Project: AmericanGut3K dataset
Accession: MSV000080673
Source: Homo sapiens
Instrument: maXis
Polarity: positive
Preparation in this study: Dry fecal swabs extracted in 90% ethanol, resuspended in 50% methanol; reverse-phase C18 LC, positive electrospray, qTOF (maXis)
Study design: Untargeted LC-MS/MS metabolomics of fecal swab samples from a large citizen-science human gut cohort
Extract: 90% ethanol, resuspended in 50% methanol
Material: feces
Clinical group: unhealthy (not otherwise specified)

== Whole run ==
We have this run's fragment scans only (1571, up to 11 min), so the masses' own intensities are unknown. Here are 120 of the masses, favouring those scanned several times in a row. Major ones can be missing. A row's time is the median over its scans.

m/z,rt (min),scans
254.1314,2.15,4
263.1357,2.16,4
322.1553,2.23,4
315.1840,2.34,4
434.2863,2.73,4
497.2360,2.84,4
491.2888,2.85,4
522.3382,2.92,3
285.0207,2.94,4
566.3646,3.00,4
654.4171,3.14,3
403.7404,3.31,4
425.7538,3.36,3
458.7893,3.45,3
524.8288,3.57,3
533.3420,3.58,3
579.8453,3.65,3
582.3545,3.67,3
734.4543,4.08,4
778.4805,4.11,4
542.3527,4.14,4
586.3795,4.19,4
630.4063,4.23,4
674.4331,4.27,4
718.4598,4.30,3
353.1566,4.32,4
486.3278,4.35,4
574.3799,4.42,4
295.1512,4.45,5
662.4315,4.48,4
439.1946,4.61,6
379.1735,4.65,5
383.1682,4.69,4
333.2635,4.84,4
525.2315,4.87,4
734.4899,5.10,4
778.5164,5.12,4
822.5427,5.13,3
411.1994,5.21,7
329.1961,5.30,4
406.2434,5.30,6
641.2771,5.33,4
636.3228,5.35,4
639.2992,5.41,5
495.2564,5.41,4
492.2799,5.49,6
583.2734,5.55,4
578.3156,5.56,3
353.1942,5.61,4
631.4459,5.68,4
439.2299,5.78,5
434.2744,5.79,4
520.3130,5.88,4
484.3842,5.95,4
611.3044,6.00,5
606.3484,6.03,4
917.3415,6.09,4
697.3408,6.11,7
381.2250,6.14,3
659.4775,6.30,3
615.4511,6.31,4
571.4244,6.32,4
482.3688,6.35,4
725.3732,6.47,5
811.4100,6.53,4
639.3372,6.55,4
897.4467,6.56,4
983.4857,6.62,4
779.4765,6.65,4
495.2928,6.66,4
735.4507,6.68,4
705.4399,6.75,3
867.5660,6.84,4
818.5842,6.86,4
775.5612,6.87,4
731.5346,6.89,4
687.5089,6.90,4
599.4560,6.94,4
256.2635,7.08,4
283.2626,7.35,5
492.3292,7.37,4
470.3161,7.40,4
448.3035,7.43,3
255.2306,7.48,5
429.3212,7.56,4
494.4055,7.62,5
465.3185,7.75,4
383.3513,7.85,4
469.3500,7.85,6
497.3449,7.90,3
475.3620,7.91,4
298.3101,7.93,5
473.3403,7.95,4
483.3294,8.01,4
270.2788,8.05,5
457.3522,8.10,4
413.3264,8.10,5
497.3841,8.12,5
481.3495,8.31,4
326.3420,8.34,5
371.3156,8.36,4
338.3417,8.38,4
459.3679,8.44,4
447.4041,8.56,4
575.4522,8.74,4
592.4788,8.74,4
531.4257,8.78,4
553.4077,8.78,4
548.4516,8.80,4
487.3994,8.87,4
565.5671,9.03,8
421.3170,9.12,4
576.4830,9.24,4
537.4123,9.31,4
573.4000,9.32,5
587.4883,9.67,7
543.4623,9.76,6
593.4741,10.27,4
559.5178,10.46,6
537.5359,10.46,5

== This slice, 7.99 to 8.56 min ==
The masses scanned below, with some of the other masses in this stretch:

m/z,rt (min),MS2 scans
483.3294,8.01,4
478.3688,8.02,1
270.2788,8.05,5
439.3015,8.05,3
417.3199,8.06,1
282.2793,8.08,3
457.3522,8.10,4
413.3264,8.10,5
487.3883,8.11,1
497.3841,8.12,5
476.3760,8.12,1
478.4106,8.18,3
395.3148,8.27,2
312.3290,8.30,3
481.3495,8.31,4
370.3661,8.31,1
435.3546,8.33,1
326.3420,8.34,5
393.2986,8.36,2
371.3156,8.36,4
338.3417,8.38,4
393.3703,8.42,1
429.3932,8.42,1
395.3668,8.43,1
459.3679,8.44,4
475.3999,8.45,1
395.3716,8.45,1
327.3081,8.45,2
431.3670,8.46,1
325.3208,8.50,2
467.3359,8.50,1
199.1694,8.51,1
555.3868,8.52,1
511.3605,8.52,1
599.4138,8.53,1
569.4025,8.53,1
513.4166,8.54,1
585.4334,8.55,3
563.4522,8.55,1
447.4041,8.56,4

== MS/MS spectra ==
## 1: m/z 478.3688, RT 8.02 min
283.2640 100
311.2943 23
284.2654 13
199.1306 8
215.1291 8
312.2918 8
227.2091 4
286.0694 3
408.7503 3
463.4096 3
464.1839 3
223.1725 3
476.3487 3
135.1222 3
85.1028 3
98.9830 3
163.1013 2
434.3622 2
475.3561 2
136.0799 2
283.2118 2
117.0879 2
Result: Formula candidates: C32H48NO2+ 0.31. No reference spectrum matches.

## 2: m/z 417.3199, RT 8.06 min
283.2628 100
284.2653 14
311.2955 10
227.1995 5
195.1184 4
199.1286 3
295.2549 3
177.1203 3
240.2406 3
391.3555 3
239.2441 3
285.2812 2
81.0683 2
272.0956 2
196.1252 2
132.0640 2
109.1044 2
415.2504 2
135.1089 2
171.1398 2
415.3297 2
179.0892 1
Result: Formula candidates: C23H45O6+ 0.19. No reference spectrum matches.

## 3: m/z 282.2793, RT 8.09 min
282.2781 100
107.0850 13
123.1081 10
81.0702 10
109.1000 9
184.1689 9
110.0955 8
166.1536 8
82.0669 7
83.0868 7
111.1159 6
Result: Ion formula C18H36NO+; adduct and structure open.
Peak assignments:
  m/z 81.0702 C6H9+
  m/z 107.0850 C8H11+
  m/z 109.1000 C8H13+
  m/z 110.0955 C7H12N+
  m/z 111.1159 C8H15+
  m/z 184.1689 C11H22NO+
  m/z 282.2781 precursor
Structure candidates for C18H35NO [M+H]+, most likely first:
  C=CCCCCCCCCC(=O)NCCCCCCC (in silico): 0.08
  N-cyclooctadecylidenehydroxylamine, ON=C1CCCCCCCCCCCCCCCCC1: 0.04
  N-(2-heptylundec-2-enylidene)hydroxylamine, CCCCCCCCC=C(C=NO)CCCCCCC: 0.03
  CCCCCCCCC=CCCCCCCCC=NO (in silico): 0.03
  other: 0.82

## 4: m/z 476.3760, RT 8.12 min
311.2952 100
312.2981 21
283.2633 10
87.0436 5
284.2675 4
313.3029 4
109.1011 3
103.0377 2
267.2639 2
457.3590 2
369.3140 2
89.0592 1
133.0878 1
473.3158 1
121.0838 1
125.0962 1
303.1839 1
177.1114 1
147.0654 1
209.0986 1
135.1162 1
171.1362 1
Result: Formula candidates: C26H54NO4S+ 0.33; C29H50NO4+ 0.17. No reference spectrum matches.

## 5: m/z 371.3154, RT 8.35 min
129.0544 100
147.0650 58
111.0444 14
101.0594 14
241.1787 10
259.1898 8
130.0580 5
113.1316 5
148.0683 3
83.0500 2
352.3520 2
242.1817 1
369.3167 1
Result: Level 2: Di(2-ethylhexyl) adipate | C22H42O4 | [M+H]+ | CCCCC(CC)COC(=O)CCCCC(=O)OCC(CC)CCCC. Class: Fatty Acyls.
Peak assignments:
  m/z 101.0594 C5H9O2+
  m/z 111.0444 C6H7O2+
  m/z 129.0544 C6H9O3+
  m/z 147.0650 C6H11O4+
  m/z 241.1787 C14H25O3+ (piece *C(=O)CCCCC(=O)OCC(CC)CCCC)
  m/z 259.1898 C14H27O4+ (piece *OC(=O)CCCCC(=O)OCC(CC)CCCC)

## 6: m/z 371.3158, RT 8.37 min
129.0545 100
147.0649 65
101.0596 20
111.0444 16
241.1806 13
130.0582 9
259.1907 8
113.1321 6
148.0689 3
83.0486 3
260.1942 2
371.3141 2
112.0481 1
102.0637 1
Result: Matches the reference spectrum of Di(2-ethylhexyl) adipate. Formula C22H42O4, ion [M+H]+, structure CCCCC(CC)COC(=O)CCCCC(=O)OCC(CC)CCCC. Belongs to Fatty Acyls.
Peak assignments:
  m/z 101.0596 C5H9O2+
  m/z 111.0444 C6H7O2+
  m/z 129.0545 C6H9O3+
  m/z 147.0649 C6H11O4+
  m/z 241.1806 C14H25O3+ (piece *C(=O)CCCCC(=O)OCC(CC)CCCC)
  m/z 259.1907 C14H27O4+ (piece *OC(=O)CCCCC(=O)OCC(CC)CCCC)
  m/z 371.3141 precursor

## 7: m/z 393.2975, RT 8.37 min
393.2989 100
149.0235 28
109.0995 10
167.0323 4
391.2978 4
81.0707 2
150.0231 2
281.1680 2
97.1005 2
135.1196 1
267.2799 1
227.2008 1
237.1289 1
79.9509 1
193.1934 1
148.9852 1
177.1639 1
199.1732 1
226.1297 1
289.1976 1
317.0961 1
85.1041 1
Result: Elutes with scan 5, and together they fit one molecule, C22H42O4, as [M+H]+ there and [M+Na]+ here. So this ion is probably C22H42NaO4+.

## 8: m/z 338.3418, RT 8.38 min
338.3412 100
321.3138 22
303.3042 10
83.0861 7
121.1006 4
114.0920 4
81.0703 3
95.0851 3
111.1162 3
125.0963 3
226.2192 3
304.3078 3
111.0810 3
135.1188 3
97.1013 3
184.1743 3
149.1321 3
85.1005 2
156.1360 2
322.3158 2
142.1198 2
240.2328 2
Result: C22H44NO+; most likely C22H43NO as [M+H]+. No structure assigned. Class: Fatty Acyls.
Peak assignments:
  m/z 81.0703 C6H9+
  m/z 83.0861 C6H11+
  m/z 85.1005 C6H13+
  m/z 95.0851 C7H11+
  m/z 97.1013 C7H13+
  m/z 111.0810 C7H11O+
  m/z 111.1162 C8H15+
  m/z 114.0920 C6H12NO+
  m/z 121.1006 C9H13+
  m/z 125.0963 C8H13O+
  m/z 149.1321 C11H17+
  m/z 240.2328 C15H30NO+
  m/z 303.3042 C22H39+
  m/z 321.3138 C22H41O+
  m/z 338.3412 precursor

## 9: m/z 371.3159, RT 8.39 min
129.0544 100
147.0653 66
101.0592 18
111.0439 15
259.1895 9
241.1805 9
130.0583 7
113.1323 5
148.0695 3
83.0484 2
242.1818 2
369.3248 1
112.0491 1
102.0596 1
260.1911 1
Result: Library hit: Di(2-ethylhexyl) adipate; C22H42O4; [M+H]+; CCCCC(CC)COC(=O)CCCCC(=O)OCC(CC)CCCC. Belongs to Lipids and lipid-like molecules > Fatty Acyls.
Peak assignments:
  m/z 101.0592 C5H9O2+
  m/z 111.0439 C6H7O2+
  m/z 129.0544 C6H9O3+
  m/z 147.0653 C6H11O4+
  m/z 241.1805 C14H25O3+ (piece *C(=O)CCCCC(=O)OCC(CC)CCCC)
  m/z 259.1895 C14H27O4+ (piece *OC(=O)CCCCC(=O)OCC(CC)CCCC)

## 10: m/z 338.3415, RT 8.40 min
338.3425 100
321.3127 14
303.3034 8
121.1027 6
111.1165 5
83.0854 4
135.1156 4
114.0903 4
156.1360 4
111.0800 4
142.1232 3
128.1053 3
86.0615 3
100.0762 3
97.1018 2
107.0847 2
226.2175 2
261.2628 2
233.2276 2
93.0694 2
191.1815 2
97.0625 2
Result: A weak lead: FA 22:1 amide, C22H43NO, [M+H]+.
Peak assignments:
  m/z 83.0854 C6H11+
  m/z 93.0694 C7H9+
  m/z 97.1018 C7H13+
  m/z 100.0762 C5H10NO+
  m/z 107.0847 C8H11+
  m/z 111.0800 C7H11O+
  m/z 111.1165 C8H15+
  m/z 114.0903 C6H12NO+
  m/z 135.1156 C10H15+
  m/z 142.1232 C8H16NO+
  m/z 226.2175 C14H28NO+
  m/z 303.3034 C22H39+
  m/z 321.3127 C22H41O+
  m/z 338.3425 precursor

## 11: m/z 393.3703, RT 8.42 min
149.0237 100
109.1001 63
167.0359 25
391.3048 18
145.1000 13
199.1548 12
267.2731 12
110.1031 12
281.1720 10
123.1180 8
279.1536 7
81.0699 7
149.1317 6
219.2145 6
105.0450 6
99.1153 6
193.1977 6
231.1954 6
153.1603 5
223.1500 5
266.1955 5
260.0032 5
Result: Ion formula probably C26H49O2+. A better scan would help confirm this.

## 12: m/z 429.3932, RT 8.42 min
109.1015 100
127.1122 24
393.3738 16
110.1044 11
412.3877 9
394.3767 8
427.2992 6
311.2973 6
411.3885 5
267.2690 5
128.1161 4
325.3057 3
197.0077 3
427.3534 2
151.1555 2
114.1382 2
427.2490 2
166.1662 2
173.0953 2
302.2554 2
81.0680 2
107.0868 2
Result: Ion formula C26H53O4+; adduct and structure open. A better scan would help confirm this.
Peak assignments:
  m/z 109.1015 C8H13+
  m/z 127.1122 C8H15O+
  m/z 267.2690 C18H35O+
  m/z 393.3738 C26H49O2+

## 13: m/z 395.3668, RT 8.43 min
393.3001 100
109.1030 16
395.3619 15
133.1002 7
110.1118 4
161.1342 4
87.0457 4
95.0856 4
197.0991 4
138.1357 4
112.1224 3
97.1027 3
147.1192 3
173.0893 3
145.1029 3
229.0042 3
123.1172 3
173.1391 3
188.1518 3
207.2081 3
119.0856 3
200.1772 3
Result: Ion formula probably C29H47+. A better scan would help confirm this. Some main peaks are unassigned, so the spectrum may be mixed.

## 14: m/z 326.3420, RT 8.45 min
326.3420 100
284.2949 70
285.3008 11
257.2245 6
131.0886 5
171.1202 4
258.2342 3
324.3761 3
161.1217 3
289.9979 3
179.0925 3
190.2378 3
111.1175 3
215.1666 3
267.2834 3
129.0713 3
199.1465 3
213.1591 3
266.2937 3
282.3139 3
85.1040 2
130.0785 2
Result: Ion formula probably C21H44NO+.
Peak assignments:
  m/z 111.1175 C8H15+
  m/z 284.2949 C18H38NO+
  m/z 326.3420 precursor

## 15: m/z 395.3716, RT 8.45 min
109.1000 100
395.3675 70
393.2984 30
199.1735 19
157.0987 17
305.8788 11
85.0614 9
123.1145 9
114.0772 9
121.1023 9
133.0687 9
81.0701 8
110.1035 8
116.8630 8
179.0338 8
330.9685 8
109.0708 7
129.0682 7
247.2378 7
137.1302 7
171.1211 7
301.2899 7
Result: Small ions: 81.0701 C6H9+. Formula: undetermined. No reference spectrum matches.

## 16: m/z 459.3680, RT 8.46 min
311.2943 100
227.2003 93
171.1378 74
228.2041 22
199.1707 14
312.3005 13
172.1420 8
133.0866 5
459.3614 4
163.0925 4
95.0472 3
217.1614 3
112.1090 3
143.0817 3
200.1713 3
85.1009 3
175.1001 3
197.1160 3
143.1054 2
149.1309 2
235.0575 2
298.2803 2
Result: C26H51O6+; most likely C26H50O6 as [M+H]+. No structure assigned.
Peak assignments:
  m/z 171.1378 C10H19O2+
  m/z 227.2003 C14H27O2+
  m/z 311.2943 C20H39O2+

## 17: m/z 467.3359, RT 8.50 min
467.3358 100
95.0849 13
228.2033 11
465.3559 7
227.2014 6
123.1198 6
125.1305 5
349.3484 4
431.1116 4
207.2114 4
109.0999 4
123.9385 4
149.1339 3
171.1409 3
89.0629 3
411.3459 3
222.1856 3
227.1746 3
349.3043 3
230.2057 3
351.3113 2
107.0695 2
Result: Ion formula probably C27H47O6+. A better scan would help confirm this.

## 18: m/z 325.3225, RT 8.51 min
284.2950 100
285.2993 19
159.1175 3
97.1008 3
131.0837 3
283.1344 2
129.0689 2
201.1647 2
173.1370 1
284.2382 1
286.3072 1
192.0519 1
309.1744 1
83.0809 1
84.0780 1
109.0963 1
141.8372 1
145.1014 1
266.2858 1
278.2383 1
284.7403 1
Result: Ion formula C20H41N2O+; adduct and structure open. A better scan would help confirm this.
Peak assignments:
  m/z 284.2950 C18H38NO+

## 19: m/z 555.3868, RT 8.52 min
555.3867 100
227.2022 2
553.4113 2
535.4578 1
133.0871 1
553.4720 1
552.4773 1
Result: Ion formula C29H56NaO8+; adduct and structure open. This ion alone may not settle the call.

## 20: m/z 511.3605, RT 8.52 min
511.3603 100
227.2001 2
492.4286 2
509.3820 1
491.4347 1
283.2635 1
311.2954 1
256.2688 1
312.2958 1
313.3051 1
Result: Ion formula probably C27H52NaO7+. This ion alone may not settle the call.

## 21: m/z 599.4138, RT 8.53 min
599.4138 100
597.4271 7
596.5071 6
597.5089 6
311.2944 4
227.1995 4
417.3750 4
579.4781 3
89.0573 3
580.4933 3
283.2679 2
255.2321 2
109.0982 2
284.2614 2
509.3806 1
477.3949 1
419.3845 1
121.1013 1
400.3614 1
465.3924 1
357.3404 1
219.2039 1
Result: Ion formula probably C33H59O9+. A better scan would help confirm this.

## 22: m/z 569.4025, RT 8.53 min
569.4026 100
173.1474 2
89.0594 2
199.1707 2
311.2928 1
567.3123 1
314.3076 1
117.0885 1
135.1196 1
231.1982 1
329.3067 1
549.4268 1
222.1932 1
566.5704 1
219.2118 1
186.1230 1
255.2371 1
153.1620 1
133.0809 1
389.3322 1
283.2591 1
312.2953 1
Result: Ion formula probably C30H58NaO8+. A better scan would help confirm this.

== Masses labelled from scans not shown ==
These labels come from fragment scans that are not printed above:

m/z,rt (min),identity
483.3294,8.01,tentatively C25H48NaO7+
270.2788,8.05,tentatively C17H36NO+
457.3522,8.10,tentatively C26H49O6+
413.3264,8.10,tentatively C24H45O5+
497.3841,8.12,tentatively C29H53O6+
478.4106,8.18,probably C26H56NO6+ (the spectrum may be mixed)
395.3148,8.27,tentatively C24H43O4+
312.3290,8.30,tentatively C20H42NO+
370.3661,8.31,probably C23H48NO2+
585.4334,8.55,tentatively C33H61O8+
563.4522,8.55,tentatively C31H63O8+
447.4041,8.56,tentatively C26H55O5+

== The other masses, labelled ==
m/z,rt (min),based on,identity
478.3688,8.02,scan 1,not assigned
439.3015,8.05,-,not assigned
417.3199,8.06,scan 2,not assigned
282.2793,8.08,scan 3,C18H36NO+
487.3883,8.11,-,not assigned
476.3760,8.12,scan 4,not assigned
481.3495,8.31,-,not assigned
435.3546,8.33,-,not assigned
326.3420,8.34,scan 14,tentatively C21H44NO+
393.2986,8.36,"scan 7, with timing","probably [M+Na]+ of the molecule that gives 371.3156 (putatively Di(2-ethylhexyl) adipate), usually a lab contaminant"
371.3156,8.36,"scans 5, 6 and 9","putatively Di(2-ethylhexyl) adipate, C22H42O4 [M+H]+, usually a lab contaminant"
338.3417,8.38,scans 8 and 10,"tentatively FA 22:1 amide, C22H43NO [M+H]+, usually a lab contaminant"
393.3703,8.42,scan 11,tentatively C26H49O2+
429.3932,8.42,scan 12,probably C26H53O4+
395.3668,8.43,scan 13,tentatively C29H47+ (the spectrum may be mixed)
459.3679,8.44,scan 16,probably C26H50O6 [M+H]+
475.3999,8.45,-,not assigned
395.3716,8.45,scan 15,not assigned
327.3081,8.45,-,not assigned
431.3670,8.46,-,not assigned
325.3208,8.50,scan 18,probably C20H41N2O+
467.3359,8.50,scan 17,tentatively C27H47O6+
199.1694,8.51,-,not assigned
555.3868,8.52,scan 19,probably C29H56NaO8+
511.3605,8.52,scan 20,tentatively C27H52NaO7+
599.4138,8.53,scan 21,tentatively C33H59O9+
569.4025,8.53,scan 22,tentatively C30H58NaO8+
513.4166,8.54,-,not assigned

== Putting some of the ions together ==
- At 8.36 min, 2 masses probably come from one molecule, putatively Di(2-ethylhexyl) adipate (C22H42O4), usually a lab contaminant: 371.3156 [M+H]+ and 393.2986 [M+Na]+.